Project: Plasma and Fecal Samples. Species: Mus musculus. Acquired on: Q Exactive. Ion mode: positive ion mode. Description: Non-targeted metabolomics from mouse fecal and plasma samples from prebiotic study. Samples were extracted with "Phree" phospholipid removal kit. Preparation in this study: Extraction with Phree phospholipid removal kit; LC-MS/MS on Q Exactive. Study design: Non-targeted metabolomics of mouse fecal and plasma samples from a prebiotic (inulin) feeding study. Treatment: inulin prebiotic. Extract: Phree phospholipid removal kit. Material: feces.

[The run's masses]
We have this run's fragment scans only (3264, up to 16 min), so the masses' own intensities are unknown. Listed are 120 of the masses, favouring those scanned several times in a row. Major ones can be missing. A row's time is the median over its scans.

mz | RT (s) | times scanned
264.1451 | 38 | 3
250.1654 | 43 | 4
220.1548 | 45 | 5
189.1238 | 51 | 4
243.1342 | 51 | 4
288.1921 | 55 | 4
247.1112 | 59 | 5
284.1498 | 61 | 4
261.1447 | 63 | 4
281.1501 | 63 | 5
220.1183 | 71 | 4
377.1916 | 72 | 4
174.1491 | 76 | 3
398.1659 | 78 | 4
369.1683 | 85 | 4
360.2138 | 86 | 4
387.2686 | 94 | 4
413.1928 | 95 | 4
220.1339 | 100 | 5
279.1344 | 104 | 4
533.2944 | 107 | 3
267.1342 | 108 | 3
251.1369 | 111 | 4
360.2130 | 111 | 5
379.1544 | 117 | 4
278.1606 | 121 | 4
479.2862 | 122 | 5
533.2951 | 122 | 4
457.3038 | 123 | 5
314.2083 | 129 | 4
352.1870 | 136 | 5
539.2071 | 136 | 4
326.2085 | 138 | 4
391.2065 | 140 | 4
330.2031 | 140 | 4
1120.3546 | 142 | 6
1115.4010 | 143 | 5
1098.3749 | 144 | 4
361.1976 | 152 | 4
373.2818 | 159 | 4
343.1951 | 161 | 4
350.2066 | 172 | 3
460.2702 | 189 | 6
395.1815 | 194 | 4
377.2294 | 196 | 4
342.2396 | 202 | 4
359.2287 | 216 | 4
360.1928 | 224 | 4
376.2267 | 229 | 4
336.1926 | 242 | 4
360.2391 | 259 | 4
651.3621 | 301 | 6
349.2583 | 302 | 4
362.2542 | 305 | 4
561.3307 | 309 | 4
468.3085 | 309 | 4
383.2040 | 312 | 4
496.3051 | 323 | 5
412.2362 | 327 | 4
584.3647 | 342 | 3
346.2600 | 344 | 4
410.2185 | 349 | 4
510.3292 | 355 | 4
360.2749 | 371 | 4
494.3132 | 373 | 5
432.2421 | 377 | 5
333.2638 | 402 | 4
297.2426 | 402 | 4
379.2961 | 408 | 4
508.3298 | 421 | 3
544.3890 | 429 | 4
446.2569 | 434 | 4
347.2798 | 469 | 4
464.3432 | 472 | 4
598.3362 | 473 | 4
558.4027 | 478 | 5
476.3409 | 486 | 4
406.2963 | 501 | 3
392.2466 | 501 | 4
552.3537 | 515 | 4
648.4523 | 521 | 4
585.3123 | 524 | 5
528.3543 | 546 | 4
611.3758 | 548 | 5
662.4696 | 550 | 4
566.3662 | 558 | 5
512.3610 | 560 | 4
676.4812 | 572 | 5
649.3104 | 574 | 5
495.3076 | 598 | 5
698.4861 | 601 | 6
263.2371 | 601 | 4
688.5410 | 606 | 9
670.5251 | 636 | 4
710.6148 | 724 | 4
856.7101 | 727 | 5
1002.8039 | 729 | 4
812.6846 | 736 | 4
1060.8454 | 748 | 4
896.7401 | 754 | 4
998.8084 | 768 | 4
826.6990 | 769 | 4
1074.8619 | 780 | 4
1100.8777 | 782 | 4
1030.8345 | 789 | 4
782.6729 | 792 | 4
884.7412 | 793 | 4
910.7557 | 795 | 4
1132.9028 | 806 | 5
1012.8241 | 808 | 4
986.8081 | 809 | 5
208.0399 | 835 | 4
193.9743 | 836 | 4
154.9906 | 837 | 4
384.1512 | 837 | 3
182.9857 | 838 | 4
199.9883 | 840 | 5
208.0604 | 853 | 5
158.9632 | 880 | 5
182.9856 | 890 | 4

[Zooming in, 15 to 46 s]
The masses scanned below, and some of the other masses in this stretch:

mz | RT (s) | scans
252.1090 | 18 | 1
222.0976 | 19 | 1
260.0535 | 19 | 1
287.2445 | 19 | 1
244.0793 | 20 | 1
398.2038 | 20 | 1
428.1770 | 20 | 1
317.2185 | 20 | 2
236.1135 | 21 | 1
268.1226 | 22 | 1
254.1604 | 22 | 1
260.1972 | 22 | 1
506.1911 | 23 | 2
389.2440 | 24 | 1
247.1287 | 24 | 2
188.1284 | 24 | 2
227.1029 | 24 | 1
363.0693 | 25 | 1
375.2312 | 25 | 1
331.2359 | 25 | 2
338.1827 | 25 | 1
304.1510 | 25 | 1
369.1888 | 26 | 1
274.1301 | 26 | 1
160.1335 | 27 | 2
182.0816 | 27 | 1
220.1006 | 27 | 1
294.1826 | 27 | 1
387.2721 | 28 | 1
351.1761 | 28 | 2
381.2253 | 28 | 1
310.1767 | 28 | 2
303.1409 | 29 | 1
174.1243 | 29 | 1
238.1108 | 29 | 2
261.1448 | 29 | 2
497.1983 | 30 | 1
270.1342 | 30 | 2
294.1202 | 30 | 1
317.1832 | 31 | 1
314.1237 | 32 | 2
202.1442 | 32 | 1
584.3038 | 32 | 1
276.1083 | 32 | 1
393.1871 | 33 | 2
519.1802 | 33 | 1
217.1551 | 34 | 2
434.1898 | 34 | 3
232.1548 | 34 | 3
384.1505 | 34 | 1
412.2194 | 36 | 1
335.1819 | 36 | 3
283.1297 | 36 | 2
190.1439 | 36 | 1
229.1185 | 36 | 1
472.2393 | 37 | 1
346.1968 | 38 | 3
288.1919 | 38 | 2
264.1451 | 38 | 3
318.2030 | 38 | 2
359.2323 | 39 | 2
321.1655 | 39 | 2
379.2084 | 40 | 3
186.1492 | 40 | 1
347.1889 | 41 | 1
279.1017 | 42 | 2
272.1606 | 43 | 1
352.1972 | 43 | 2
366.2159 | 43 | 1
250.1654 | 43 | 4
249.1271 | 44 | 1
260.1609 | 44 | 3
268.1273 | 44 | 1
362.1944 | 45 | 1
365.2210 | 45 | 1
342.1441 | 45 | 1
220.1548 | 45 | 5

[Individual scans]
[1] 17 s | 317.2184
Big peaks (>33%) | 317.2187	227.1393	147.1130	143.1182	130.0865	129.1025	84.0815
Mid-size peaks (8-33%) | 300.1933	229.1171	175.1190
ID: Ion C14H29N4O4+, likely [M+H]+ of C14H28N4O4; structure open. Confidence 0.81.
Ranked candidates for C14H28N4O4 [M+H]+: glycylleucyllysine, CC(C)CC(NC(=O)CN)C(=O)NC(CCCCN)C(=O)O (0.05) | CNC(=O)NC(CC(C)C)C(=O)NC(CCCCN)C(=O)O (0.04) | glycylisoleucyllysine, CCC(C)C(NC(=O)CN)C(=O)NC(CCCCN)C(=O)O (0.03) | alanylvalyllysine, CC(N)C(=O)NC(C(=O)NC(CCCCN)C(=O)O)C(C)C (0.03) | none of these (0.85)
Peaks: 84.0815 C5H10N+ | 129.1025 C6H13N2O+ | 130.0865 C6H12NO2+ | 143.1182 C7H15N2O+ | 147.1130 C6H15N2O2+ | 175.1190 C6H15N4O2+ | 227.1393 C11H19N2O3+ (C3H10N2O lost) | 300.1933 C14H26N3O4+ (NH3 lost) | 317.2187 precursor

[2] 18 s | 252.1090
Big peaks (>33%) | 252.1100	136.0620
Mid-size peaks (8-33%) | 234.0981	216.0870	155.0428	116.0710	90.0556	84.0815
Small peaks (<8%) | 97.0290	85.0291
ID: Ion C10H14N5O3+, likely [M+H]+ of C10H13N5O3; structure open. Confidence 0.96.
Ranked candidates for C10H13N5O3 [M+H]+: Deoxyadenosine, Nc1ncnc2c1ncn2C1CC(O)C(CO)O1 (0.14) | cordycepin, Nc1ncnc2c1ncn2C1OC(CO)CC1O (0.07) | 5'-deoxyadenosine, CC1OC(n2cnc3c(N)ncnc32)C(O)C1O (0.06) | none of these (0.73)
Peaks: 84.0815 C5H10N+ | 85.0291 C4H5O2+ | 90.0556 C3H8NO2+ | 97.0290 C5H5O2+ | 116.0710 C5H10NO2+ | 136.0620 C5H6N5+ | 234.0981 C10H12N5O2+ (H2O lost) | 252.1100 precursor

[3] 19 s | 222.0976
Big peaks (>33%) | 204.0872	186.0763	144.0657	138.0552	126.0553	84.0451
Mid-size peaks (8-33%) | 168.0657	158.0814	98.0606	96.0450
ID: Ion C8H16NO6+, likely [M+H]+ of C8H15NO6; structure open. Confidence 0.96.
Ranked candidates for C8H15NO6 [M+H]+: N-Acetyl-D-Mannosamine, CC(=O)NC(C=O)C(O)C(O)C(O)CO (0.11) | N-acetylglucosamine, CC(=O)NC1C(O)OC(CO)C(O)C1O (0.10) | CN(C=O)C1C(O)OC(CO)C(O)C1O (0.04) | none of these (0.75)
Peaks: 84.0451 C4H6NO+ | 96.0450 C5H6NO+ | 98.0606 C5H8NO+ | 126.0553 C6H8NO2+ | 138.0552 C7H8NO2+ | 144.0657 C6H10NO3+ (C2H6O3 lost) | 158.0814 C7H12NO3+ (CH2O2 + H2O lost) | 168.0657 C8H10NO3+ (3 H2O lost) | 186.0763 C8H12NO4+ (2 H2O lost) | 204.0872 C8H14NO5+ (H2O lost)

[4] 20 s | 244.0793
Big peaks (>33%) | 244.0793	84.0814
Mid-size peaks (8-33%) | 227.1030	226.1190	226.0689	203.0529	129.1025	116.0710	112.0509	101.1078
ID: Elutes with scan 3, and together they fit one molecule, C8H15NO6, as [M+H]+ there and [M+Na]+ here. That would make the ion C8H15NNaO6+.
Ranked candidates for C8H15NO6 [M+Na]+: N-Acetyl-D-Mannosamine, CC(=O)NC(C=O)C(O)C(O)C(O)CO (0.18) | N-acetylglucosamine, CC(=O)NC1C(O)OC(CO)C(O)C1O (0.10) | none of these (0.72)
Peaks: 84.0814 C5H10N+ | 116.0710 C5H10NO2+ | 203.0529 C6H12NaO6+ (C2H3N lost) | 226.0689 C8H13NNaO5+ (H2O lost) | 244.0793 precursor

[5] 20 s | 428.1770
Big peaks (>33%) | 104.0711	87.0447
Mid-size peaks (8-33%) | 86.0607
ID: Ion C16H30NO12+, likely [M+H]+ of C16H29NO12; structure open. Confidence 0.83.
Ranked candidates for C16H29NO12 [M+H]+: NCCCC(=O)OCC1OC(OC2OC(CO)C(O)C(O)C2O)C(O)C(O)C1O (0.18) | none of these (0.82)
Peaks: 86.0607 C4H8NO+ | 87.0447 C4H7O2+ | 104.0711 C4H10NO2+

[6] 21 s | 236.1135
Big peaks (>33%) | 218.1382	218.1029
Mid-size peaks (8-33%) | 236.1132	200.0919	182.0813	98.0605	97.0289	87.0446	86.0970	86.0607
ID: Ion C9H18NO6+, likely [M+H]+ of C9H17NO6; structure open. Confidence 0.98.
Peaks: 86.0607 C4H8NO+ | 86.0970 C5H12N+ | 87.0446 C4H7O2+ | 97.0289 C5H5O2+ | 98.0605 C5H8NO+ | 182.0813 C9H12NO3+ (3 H2O lost) | 200.0919 C9H14NO4+ (2 H2O lost) | 218.1029 C9H16NO5+ (H2O lost) | 236.1132 precursor

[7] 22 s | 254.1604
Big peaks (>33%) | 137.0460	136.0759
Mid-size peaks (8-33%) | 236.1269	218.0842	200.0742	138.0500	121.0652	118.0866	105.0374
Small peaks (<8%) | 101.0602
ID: By mass alone: 118.0866 C5H12NO2+.

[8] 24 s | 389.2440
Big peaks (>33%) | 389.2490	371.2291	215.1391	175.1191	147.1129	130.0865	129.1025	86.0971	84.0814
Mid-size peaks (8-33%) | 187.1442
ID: By mass alone: 147.1129 C6H15N2O2+, 86.0971 C5H12N+, 84.0814 C5H10N+. Commonly read as 86.0971 (leucine or isoleucine immonium), 84.0814 (lysine or pipecolate immonium), though other structures fit.

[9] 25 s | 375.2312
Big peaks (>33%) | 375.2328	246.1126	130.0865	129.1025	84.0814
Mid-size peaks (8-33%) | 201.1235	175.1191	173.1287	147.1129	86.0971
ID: By mass alone: 147.1129 C6H15N2O2+, 86.0971 C5H12N+, 84.0814 C5H10N+. Commonly read as 86.0971 (leucine or isoleucine immonium), 84.0814 (lysine or pipecolate immonium), though other structures fit.

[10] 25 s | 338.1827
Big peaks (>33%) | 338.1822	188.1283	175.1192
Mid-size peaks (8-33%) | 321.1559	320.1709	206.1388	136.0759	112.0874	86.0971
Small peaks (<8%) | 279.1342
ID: Ion C14H28NO8+, likely [M+H]+ of C14H27NO8; structure open. Confidence 0.82.
Peaks: 86.0971 C5H12N+ | 136.0759 C8H10NO+ | 188.1283 C9H18NO3+ | 206.1388 C9H20NO4+ | 320.1709 C14H26NO7+ (H2O lost) | 321.1559 C14H25O8+ (NH3 lost) | 338.1822 precursor

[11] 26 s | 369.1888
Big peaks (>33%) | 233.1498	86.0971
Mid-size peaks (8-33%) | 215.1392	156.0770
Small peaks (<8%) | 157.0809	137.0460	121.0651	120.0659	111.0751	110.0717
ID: By mass alone: 156.0770 C6H10N3O2+, 120.0659 C4H10NO3+, 86.0971 C5H12N+. Commonly read as 86.0971 (leucine or isoleucine immonium), though other structures fit. Candidate ion formulas, none certain: C15H25N6O5+ 0.23.

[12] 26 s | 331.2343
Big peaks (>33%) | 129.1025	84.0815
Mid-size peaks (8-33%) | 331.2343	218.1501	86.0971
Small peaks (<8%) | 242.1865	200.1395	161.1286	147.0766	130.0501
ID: [M+H]+ of C15H30N4O4; a weak lead is Lys-Ala-Leu, CC(C)CC(NC(=O)C(C)NC(=O)C(N)CCCCN)C(=O)O or something close to it. Confidence 0.52.
Peaks: 84.0815 C5H10N+ | 86.0971 C5H12N+ | 129.1025 C6H13N2O+ | 130.0501 C5H8NO3+ | 147.0766 C5H11N2O3+ | 200.1395 C9H18N3O2+ | 218.1501 C9H20N3O3+ | 242.1865 C12H24N3O2+ (C3H7NO2 lost) | 331.2343 precursor

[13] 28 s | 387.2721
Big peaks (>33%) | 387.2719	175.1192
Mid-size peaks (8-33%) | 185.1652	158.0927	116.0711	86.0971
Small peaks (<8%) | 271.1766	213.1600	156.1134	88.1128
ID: [M+H]+ of C17H34N6O4; a weak lead is VIR, CCC(C)C(NC(=O)C(N)C(C)C)C(=O)NC(CCCN=C(N)N)C(=O)O or something close to it. Confidence 0.51.
Peaks: 86.0971 C5H12N+ | 88.1128 C5H14N+ | 116.0711 C5H10NO2+ | 156.1134 C7H14N3O+ | 158.0927 C6H12N3O2+ | 175.1192 C6H15N4O2+ | 185.1652 C10H21N2O+ | 213.1600 C11H21N2O2+ | 271.1766 C12H23N4O3+ | 387.2719 precursor

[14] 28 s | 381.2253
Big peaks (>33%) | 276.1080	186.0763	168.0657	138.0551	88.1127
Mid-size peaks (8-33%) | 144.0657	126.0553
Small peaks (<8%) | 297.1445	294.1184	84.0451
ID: By mass alone: 144.0657 C6H10NO3+, 88.1127 C5H14N+, 84.0451 C4H6NO+.

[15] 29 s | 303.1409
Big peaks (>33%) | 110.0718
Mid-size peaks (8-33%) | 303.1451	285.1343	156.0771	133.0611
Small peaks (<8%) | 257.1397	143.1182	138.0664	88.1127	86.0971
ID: Candidate ion formulas, none certain: C10H19N6O5+ 0.66. Top candidate: [M+H]+ of C10H18N6O5. Assuming C10H19N6O5+: assigned product ions: 156.0771 C6H10N3O2+, 143.1182 C7H15N2O+, 138.0664 C6H8N3O+, 133.0611 C4H9N2O3+, 110.0718 C5H8N3+, 88.1127 C5H14N+, 86.0971 C5H12N+.

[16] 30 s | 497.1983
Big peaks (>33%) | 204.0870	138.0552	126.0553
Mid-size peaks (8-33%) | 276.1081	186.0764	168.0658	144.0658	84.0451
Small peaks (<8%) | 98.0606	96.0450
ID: [M+H]+, C19H32N2O13, CC(=O)NC1C(OC2C(CO)OC(O)C(NC(C)=O)C2OC(C)C(=O)O)OC(CO)C(O)C1O, (NAG)(NAM)-None [level 2].
Peaks: 84.0451 C4H6NO+ | 98.0606 C5H8NO+ | 126.0553 C6H8NO2+ | 138.0552 C7H8NO2+ | 144.0658 C6H10NO3+ | 168.0658 C8H10NO3+ | 186.0764 C8H12NO4+ | 204.0870 C8H14NO5+ HexNAc oxonium | 276.1081 C11H18NO7+ (*C1C(CO)OC(O)C(NC(C)=O)C1OC(C)C(=O)O)

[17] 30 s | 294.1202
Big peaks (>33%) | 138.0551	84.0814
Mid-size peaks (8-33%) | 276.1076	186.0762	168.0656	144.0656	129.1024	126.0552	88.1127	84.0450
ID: Tentatively N-Acetylmuramic Acid, CC(=O)NC1C(O)OC(CO)C(O)C1OC(C)C(=O)O (C11H19NO8, [M+H]+). Confidence 0.60.
Ranked candidates for C11H19NO8 [M+H]+: N-Acetylmuramic Acid, CC(=O)NC1C(O)OC(CO)C(O)C1OC(C)C(=O)O (0.67) | none of these (0.33)
Peaks: 84.0450 C4H6NO+ | 84.0814 C5H10N+ | 88.1127 C5H14N+ | 126.0552 C6H8NO2+ | 138.0551 C7H8NO2+ | 144.0656 C6H10NO3+ | 168.0656 C8H10NO3+ | 186.0762 C8H12NO4+ | 276.1076 C11H18NO7+ (H2O lost)

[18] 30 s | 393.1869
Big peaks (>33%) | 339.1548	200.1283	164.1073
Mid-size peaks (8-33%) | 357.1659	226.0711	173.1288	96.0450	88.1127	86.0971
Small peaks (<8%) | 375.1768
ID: Tentative composition C16H29N2O9+. Confidence 0.59.
Ranked candidates for C16H28N2O9 [M+H]+: CC(C)CC(NCC1(O)OCC(O)C1O)C(=O)NC(CCC(=O)O)C(=O)O (in silico) (0.12) | none of these (0.88)
Peaks: 86.0971 C5H12N+ | 88.1127 C5H14N+ | 96.0450 C5H6NO+ | 164.1073 C10H14NO+ | 173.1288 C8H17N2O2+ | 200.1283 C10H18NO3+ | 339.1548 C16H23N2O6+ (3 H2O lost) | 357.1659 C16H25N2O7+ (2 H2O lost) | 375.1768 C16H27N2O8+ (H2O lost)

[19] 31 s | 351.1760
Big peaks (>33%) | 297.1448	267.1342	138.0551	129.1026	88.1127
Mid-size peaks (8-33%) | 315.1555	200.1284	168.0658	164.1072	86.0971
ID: Tentative composition C14H27N2O8+. A better scan would help confirm this. Confidence 0.71.
Peaks: 86.0971 C5H12N+ | 88.1127 C5H14N+ | 129.1026 C6H13N2O+ | 138.0551 C7H8NO2+ | 164.1072 C10H14NO+ | 168.0658 C8H10NO3+ | 200.1284 C10H18NO3+ | 267.1342 C13H19N2O4+ | 297.1448 C14H21N2O5+ (3 H2O lost) | 315.1555 C14H23N2O6+ (2 H2O lost)

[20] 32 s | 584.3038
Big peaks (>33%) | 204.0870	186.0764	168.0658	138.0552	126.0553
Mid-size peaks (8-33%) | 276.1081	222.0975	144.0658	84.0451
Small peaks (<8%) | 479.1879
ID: By mass alone: 144.0658 C6H10NO3+, 84.0451 C4H6NO+. Candidate ion formulas, none certain: C29H46NO11+ 0.11.

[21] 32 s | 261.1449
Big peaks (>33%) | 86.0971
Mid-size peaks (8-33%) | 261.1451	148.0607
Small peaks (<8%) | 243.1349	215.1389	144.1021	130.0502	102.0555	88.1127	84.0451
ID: Likely Leu-Glu, CC(C)CC(N)C(=O)NC(CCC(=O)O)C(=O)O or a close isomer (C11H20N2O5, [M+H]+). Confidence 0.88.
Peaks: 86.0971 C5H12N+ | 130.0502 C5H8NO3+ | 148.0607 C5H10NO4+ | 261.1451 precursor

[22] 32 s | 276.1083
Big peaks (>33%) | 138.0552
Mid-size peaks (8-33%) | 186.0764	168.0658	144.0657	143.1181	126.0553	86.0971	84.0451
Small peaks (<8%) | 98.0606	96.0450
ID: Likely N-Acetylmuramic Acid, CC(=O)NC1C(O)OC(CO)C(O)C1OC(C)C(=O)O (C11H19NO8, [M+H-H2O]+). Confidence 0.76. Class: Organooxygen compounds.
Ranked candidates: N-Acetylmuramic Acid, CC(=O)NC1C(O)OC(CO)C(O)C1OC(C)C(=O)O as [M+H-H2O]+ (0.76) | CC(O)=NC1C2OCC(O2)C(O)C1OC(C)C(=O)O as [M+H]+ (0.13) | none of these (0.11)
Peaks: 84.0451 C4H6NO+ | 86.0971 C5H12N+ | 96.0450 C5H6NO+ | 98.0606 C5H8NO+ | 126.0553 C6H8NO2+ | 138.0552 C7H8NO2+ | 144.0657 C6H10NO3+ | 168.0658 C8H10NO3+ | 186.0764 C8H12NO4+ (C3H6O3 lost)

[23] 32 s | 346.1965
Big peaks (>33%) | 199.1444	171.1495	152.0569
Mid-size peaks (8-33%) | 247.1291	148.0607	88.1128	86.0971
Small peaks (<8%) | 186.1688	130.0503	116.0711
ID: [M+H]+ of C15H27N3O6; a weak lead is Val-Val-Glu, CC(C)C(N)C(=O)NC(C(=O)NC(CCC(=O)O)C(=O)O)C(C)C or something close to it. Confidence 0.51.
Peaks: 86.0971 C5H12N+ | 88.1128 C5H14N+ | 116.0711 C5H10NO2+ | 130.0503 C5H8NO3+ | 148.0607 C5H10NO4+ | 171.1495 C9H19N2O+ | 199.1444 C10H19N2O2+ | 247.1291 C10H19N2O5+ (C5H9NO lost)

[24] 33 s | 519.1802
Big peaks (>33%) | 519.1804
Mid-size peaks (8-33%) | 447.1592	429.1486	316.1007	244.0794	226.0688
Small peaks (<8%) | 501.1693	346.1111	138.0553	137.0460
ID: Elutes with scan 16, and the two masses fit one molecule, C19H32N2O13, as [M+H]+ there and [M+Na]+ here. Likely (NAG)(NAM)-None, CC(=O)NC1C(OC2C(CO)OC(O)C(NC(C)=O)C2OC(C)C(=O)O)OC(CO)C(O)C1O (C19H32N2O13, [M+Na]+). Confidence 0.74.
Ranked candidates for C19H32N2O13 [M+Na]+: (NAG)(NAM)-None, CC(=O)NC1C(OC2C(CO)OC(O)C(NC(C)=O)C2OC(C)C(=O)O)OC(CO)C(O)C1O (0.74) | CC(=O)NC(C=O)C(OC(C)C(=O)O)C(OC1OC(CO)C(O)C(O)C1NC(C)=O)C(O)CO (0.10) | beta-MurNAc-(1->4)-GlcpNAc, CC(=O)NC1C(O)OC(CO)C(OC2OC(CO)C(O)C(OC(C)C(=O)O)C2NC(C)=O)C1O (0.03) | none of these (0.13)
Peaks: 138.0553 C7H8NO2+ | 226.0688 C8H13NNaO5+ | 244.0794 C8H15NNaO6+ | 316.1007 C11H19NNaO8+ | 346.1111 C12H21NNaO9+ | 429.1486 C16H26N2NaO10+ (C3H6O3 lost) | 447.1592 C16H28N2NaO11+ (C3H4O2 lost) | 501.1693 C19H30N2NaO12+ (H2O lost) | 519.1804 precursor

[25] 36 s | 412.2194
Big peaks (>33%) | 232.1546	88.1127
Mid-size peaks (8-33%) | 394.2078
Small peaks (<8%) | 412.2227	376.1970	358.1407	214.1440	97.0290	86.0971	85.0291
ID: Ion C17H34NO10+, likely [M+H]+ of C17H33NO10; structure open. Confidence 0.79.
Peaks: 88.1127 C5H14N+ | 214.1440 C11H20NO3+ | 232.1546 C11H22NO4+ | 376.1970 C17H30NO8+ (2 H2O lost) | 394.2078 C17H32NO9+ (H2O lost) | 412.2227 precursor

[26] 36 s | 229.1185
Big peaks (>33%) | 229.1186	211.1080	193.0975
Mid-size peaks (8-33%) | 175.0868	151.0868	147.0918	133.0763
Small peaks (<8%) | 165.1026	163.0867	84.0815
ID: Ion C10H17N2O4+, likely [M+H]+ of C10H16N2O4; structure open. Confidence 0.99. Class: Diazines.
Peaks: 84.0815 C5H10N+ | 133.0763 C8H9N2+ | 147.0918 C9H11N2+ | 151.0868 C8H11N2O+ (C2H6O3 lost) | 163.0867 C9H11N2O+ | 165.1026 C9H13N2O+ (CH2O2 + H2O lost) | 175.0868 C10H11N2O+ (3 H2O lost) | 193.0975 C10H13N2O2+ (2 H2O lost) | 211.1080 C10H15N2O3+ (H2O lost) | 229.1186 precursor

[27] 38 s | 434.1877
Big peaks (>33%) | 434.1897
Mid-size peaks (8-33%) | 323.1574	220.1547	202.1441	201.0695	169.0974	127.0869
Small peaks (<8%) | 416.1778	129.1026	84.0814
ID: Ion C17H32N5O4S2+, likely [M+H]+ of C17H31N5O4S2; structure open. A better scan would help confirm this. Confidence 0.76.
Peaks: 84.0814 C5H10N+ | 127.0869 C6H11N2O+ | 129.1026 C6H13N2O+ | 169.0974 C8H13N2O2+ | 202.1441 C10H20NO3+ | 220.1547 C10H22NO4+ | 323.1574 C12H27N4O2S2+ | 416.1778 C17H30N5O3S2+ (H2O lost) | 434.1897 precursor

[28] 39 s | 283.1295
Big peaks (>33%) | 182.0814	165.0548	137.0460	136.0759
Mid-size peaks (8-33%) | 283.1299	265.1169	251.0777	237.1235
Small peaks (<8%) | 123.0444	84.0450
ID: [M+H]+ of C13H18N2O5; a weak lead is Thr-Tyr, CC(O)C(N)C(=O)NC(Cc1ccc(O)cc1)C(=O)O or something close to it. Confidence 0.65.
Peaks: 84.0450 C4H6NO+ | 123.0444 C7H7O2+ | 136.0759 C8H10NO+ | 165.0548 C9H9O3+ | 182.0814 C9H12NO3+ | 237.1235 C12H17N2O3+ (CH2O2 lost) | 283.1299 precursor

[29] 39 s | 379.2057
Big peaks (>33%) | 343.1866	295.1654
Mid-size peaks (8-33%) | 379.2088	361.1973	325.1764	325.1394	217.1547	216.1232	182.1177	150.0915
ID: Ion C16H31N2O8+, likely [M+H]+ of C16H30N2O8; structure open. Confidence 0.95. Class: Carboxylic acids and derivatives.
Ranked candidates for C16H30N2O8 [M+H]+: CC(C)C(NC(=O)C(NCC(=O)C(O)C(O)C(O)CO)C(C)C)C(=O)O (in silico) (0.12) | CC(C)C(NC(=O)C(NCC1(O)OC(CO)C(O)C1O)C(C)C)C(=O)O (in silico) (0.04) | none of these (0.84)
Peaks: 150.0915 C9H12NO+ | 182.1177 C10H16NO2+ | 216.1232 C10H18NO4+ | 217.1547 C10H21N2O3+ | 295.1654 C15H23N2O4+ | 325.1764 C16H25N2O5+ (3 H2O lost) | 343.1866 C16H27N2O6+ (2 H2O lost) | 361.1973 C16H29N2O7+ (H2O lost) | 379.2088 precursor

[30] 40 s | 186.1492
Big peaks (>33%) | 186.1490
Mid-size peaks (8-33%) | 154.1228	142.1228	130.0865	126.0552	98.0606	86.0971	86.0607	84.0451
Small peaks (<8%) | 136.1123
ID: Ion formula C10H20NO2+; adduct and structure open. Confidence 0.97.
Peaks: 84.0451 C4H6NO+ | 86.0607 C4H8NO+ | 86.0971 C5H12N+ | 98.0606 C5H8NO+ (C5H12O lost) | 130.0865 C6H12NO2+ (C4H8 lost) | 136.1123 C9H14N+ | 142.1228 C8H16NO+ (C2H4O lost) | 154.1228 C9H16NO+ (CH4O lost) | 186.1490 precursor

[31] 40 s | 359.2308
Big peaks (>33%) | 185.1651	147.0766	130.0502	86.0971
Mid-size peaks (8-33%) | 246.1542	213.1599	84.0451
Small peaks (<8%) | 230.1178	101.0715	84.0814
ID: Ion C16H31N4O5+, likely [M+H]+ of C16H30N4O5; structure open. Confidence 0.96.
Ranked candidates for C16H30N4O5 [M+H]+: Val-Leu-Gln, CC(C)CC(NC(=O)C(N)C(C)C)C(=O)NC(CCC(N)=O)C(=O)O (0.21) | Val-Ile-Gln, CCC(C)C(NC(=O)C(N)C(C)C)C(=O)NC(CCC(N)=O)C(=O)O (0.12) | none of these (0.67)
Peaks: 84.0451 C4H6NO+ | 84.0814 C5H10N+ | 86.0971 C5H12N+ | 101.0715 C4H9N2O+ | 130.0502 C5H8NO3+ | 147.0766 C5H11N2O3+ | 185.1651 C10H21N2O+ | 213.1599 C11H21N2O2+ | 230.1178 C14H16NO2+

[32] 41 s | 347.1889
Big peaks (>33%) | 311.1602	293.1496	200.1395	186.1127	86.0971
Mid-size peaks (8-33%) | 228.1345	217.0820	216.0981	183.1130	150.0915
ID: Tentatively CCN(CC)CC(=O)Nc1c(C(=O)c2ccccc2F)c(C)nn1C (C18H23FN4O2, [M+H]+). Confidence 0.55.
Ranked candidates for C18H23FN4O2 [M+H]+: CCN(CC)CC(=O)Nc1c(C(=O)c2ccccc2F)c(C)nn1C (0.55) | none of these (0.45)
Peaks: 86.0971 C5H12N+ | 150.0915 C9H12NO+ | 183.1130 C9H15N2O2+ | 200.1395 C9H18N3O2+

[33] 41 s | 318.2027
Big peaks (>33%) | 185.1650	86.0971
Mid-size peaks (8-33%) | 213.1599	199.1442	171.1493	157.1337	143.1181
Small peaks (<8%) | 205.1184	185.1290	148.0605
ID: Ion C14H28N3O5+, likely [M+H]+ of C14H27N3O5; structure open. Confidence 0.99.
Peaks: 86.0971 C5H12N+ | 143.1181 C7H15N2O+ | 148.0605 C5H10NO4+ | 157.1337 C8H17N2O+ | 171.1493 C9H19N2O+ | 185.1290 C9H17N2O2+ | 185.1650 C10H21N2O+ | 199.1442 C10H19N2O2+ | 205.1184 C8H17N2O4+ | 213.1599 C11H21N2O2+

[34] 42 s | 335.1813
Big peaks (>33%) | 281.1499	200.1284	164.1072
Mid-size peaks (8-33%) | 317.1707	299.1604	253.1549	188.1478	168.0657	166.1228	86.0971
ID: Ion C14H27N2O7+, likely [M+H]+ of C14H26N2O7; structure open. A better scan would help confirm this. Confidence 0.85.
Peaks: 86.0971 C5H12N+ | 164.1072 C10H14NO+ | 166.1228 C10H16NO+ | 168.0657 C8H10NO3+ | 200.1284 C10H18NO3+ | 253.1549 C13H21N2O3+ | 281.1499 C14H21N2O4+ (3 H2O lost) | 299.1604 C14H23N2O5+ (2 H2O lost) | 317.1707 C14H25N2O6+ (H2O lost)

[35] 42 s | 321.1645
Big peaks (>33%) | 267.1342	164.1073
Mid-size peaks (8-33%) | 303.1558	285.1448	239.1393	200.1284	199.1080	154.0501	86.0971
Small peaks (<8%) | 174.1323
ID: Ion C13H25N2O7+, likely [M+H]+ of C13H24N2O7; structure open. Confidence 0.98.
Peaks: 86.0971 C5H12N+ | 154.0501 C7H8NO3+ | 164.1073 C10H14NO+ | 199.1080 C9H15N2O3+ | 200.1284 C10H18NO3+ | 239.1393 C12H19N2O3+ | 267.1342 C13H19N2O4+ (3 H2O lost) | 285.1448 C13H21N2O5+ (2 H2O lost) | 303.1558 C13H23N2O6+ (H2O lost)

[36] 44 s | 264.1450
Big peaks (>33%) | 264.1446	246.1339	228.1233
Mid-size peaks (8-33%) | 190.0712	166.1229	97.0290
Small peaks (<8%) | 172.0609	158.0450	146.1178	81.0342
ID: [M+H]+ of C11H21NO6; a weak lead is 3,4,5,6-tetrahydroxy-N-(3-methylbutyl)oxane-2-carboxamide, CC(C)CCNC(=O)C1OC(O)C(O)C(O)C1O or something close to it. Confidence 0.58. Class: Organooxygen compounds.
Peaks: 81.0342 C5H5O+ | 97.0290 C5H5O2+ | 146.1178 C7H16NO2+ | 166.1229 C10H16NO+ | 190.0712 C7H12NO5+ (C4H10O lost) | 228.1233 C11H18NO4+ (2 H2O lost) | 246.1339 C11H20NO5+ (H2O lost) | 264.1446 precursor

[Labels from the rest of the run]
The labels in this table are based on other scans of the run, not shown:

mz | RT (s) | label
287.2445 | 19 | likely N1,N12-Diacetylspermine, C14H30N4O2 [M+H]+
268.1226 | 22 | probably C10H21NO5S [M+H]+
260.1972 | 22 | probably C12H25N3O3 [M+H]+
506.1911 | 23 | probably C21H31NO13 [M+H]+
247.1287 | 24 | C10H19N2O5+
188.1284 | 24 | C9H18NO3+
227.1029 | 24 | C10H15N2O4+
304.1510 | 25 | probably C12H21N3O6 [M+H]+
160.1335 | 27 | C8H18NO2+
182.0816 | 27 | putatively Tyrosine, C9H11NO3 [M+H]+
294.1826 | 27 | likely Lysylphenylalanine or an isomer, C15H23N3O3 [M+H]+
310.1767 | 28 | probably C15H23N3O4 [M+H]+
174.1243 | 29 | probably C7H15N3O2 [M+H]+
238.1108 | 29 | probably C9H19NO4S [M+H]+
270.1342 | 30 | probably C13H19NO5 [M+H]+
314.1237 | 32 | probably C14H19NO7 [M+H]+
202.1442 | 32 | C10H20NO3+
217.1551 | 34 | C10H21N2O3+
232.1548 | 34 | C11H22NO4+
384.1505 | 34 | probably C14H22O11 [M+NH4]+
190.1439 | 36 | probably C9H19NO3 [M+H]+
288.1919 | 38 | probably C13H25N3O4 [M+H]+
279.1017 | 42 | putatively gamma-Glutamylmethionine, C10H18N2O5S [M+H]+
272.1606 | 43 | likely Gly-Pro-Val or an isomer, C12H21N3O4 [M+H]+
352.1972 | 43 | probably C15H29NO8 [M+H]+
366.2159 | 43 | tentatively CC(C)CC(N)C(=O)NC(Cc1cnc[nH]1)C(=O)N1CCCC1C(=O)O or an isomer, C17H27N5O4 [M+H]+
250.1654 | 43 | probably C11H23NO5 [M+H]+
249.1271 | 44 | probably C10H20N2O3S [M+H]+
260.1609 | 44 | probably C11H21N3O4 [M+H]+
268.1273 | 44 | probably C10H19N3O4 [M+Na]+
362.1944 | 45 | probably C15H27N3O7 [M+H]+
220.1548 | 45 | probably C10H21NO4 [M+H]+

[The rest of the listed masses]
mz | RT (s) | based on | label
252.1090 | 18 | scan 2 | probably C10H13N5O3 [M+H]+
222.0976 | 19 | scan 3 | probably C8H15NO6 [M+H]+
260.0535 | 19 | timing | probably [M+K]+ of the molecule that gives 222.0976 (C8H15NO6)
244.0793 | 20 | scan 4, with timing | probably [M+Na]+ of the molecule that gives 222.0976 (C8H15NO6)
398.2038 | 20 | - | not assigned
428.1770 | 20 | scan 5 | probably C16H29NO12 [M+H]+
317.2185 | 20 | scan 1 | probably C14H28N4O4 [M+H]+
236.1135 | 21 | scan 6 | probably C9H17NO6 [M+H]+
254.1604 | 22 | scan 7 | not assigned
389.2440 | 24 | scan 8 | not assigned
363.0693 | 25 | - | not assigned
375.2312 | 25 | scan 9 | not assigned
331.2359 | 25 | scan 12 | tentatively Lys-Ala-Leu or an isomer, C15H30N4O4 [M+H]+
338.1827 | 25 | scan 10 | probably C14H27NO8 [M+H]+
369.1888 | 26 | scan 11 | not assigned
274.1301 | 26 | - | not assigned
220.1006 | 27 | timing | probably [M+H-H2O]+ of the molecule that gives 238.1108 (C9H19NO4S)
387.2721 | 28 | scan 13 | tentatively VIR or an isomer, C17H34N6O4 [M+H]+
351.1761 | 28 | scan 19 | tentatively C14H27N2O8+
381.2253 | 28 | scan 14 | not assigned
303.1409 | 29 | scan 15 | not assigned
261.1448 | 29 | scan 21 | likely Leu-Glu or an isomer, C11H20N2O5 [M+H]+
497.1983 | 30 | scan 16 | putatively (NAG)(NAM)-None, C19H32N2O13 [M+H]+
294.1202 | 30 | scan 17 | tentatively N-Acetylmuramic Acid, C11H19NO8 [M+H]+
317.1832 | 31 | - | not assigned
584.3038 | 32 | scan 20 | not assigned
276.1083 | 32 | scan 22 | likely N-Acetylmuramic Acid, C11H19NO8 [M+H-H2O]+
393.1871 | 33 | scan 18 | tentatively C16H29N2O9+
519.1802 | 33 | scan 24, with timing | probably [M+Na]+ of the molecule that gives 497.1983 (putatively (NAG)(NAM)-None)
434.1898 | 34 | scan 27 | probably C17H31N5O4S2 [M+H]+
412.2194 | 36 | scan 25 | probably C17H33NO10 [M+H]+
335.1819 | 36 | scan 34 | probably C14H26N2O7 [M+H]+
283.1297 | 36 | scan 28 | tentatively Thr-Tyr or an isomer, C13H18N2O5 [M+H]+
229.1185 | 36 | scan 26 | probably C10H16N2O4 [M+H]+
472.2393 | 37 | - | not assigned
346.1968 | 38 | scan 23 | tentatively Val-Val-Glu or an isomer, C15H27N3O6 [M+H]+
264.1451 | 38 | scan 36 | tentatively 3,4,5,6-tetrahydroxy-N-(3-methylbutyl)oxane-2-carboxamide or an isomer, C11H21NO6 [M+H]+
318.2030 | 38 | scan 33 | probably C14H27N3O5 [M+H]+
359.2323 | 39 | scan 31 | probably C16H30N4O5 [M+H]+
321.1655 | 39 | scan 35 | probably C13H24N2O7 [M+H]+
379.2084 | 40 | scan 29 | probably C16H30N2O8 [M+H]+
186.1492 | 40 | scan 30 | C10H20NO2+
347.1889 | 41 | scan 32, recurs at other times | tentatively CCN(CC)CC(=O)Nc1c(C(=O)c2ccccc2F)c(C)nn1C, C18H23FN4O2 [M+H]+ (perhaps background, or a peak's tail)
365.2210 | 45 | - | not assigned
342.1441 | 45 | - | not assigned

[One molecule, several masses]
- At 19 s, 3 masses probably come from one molecule, C8H15NO6: 222.0976 [M+H]+, 244.0793 [M+Na]+ and 260.0535 [M+K]+.
- At 29 s, 2 masses probably come from one molecule, C9H19NO4S: 238.1108 [M+H]+ and 220.1006 [M+H-H2O]+.
- At 30 s, 2 masses probably come from one molecule, putatively (NAG)(NAM)-None (C19H32N2O13): 497.1983 [M+H]+ and 519.1802 [M+Na]+.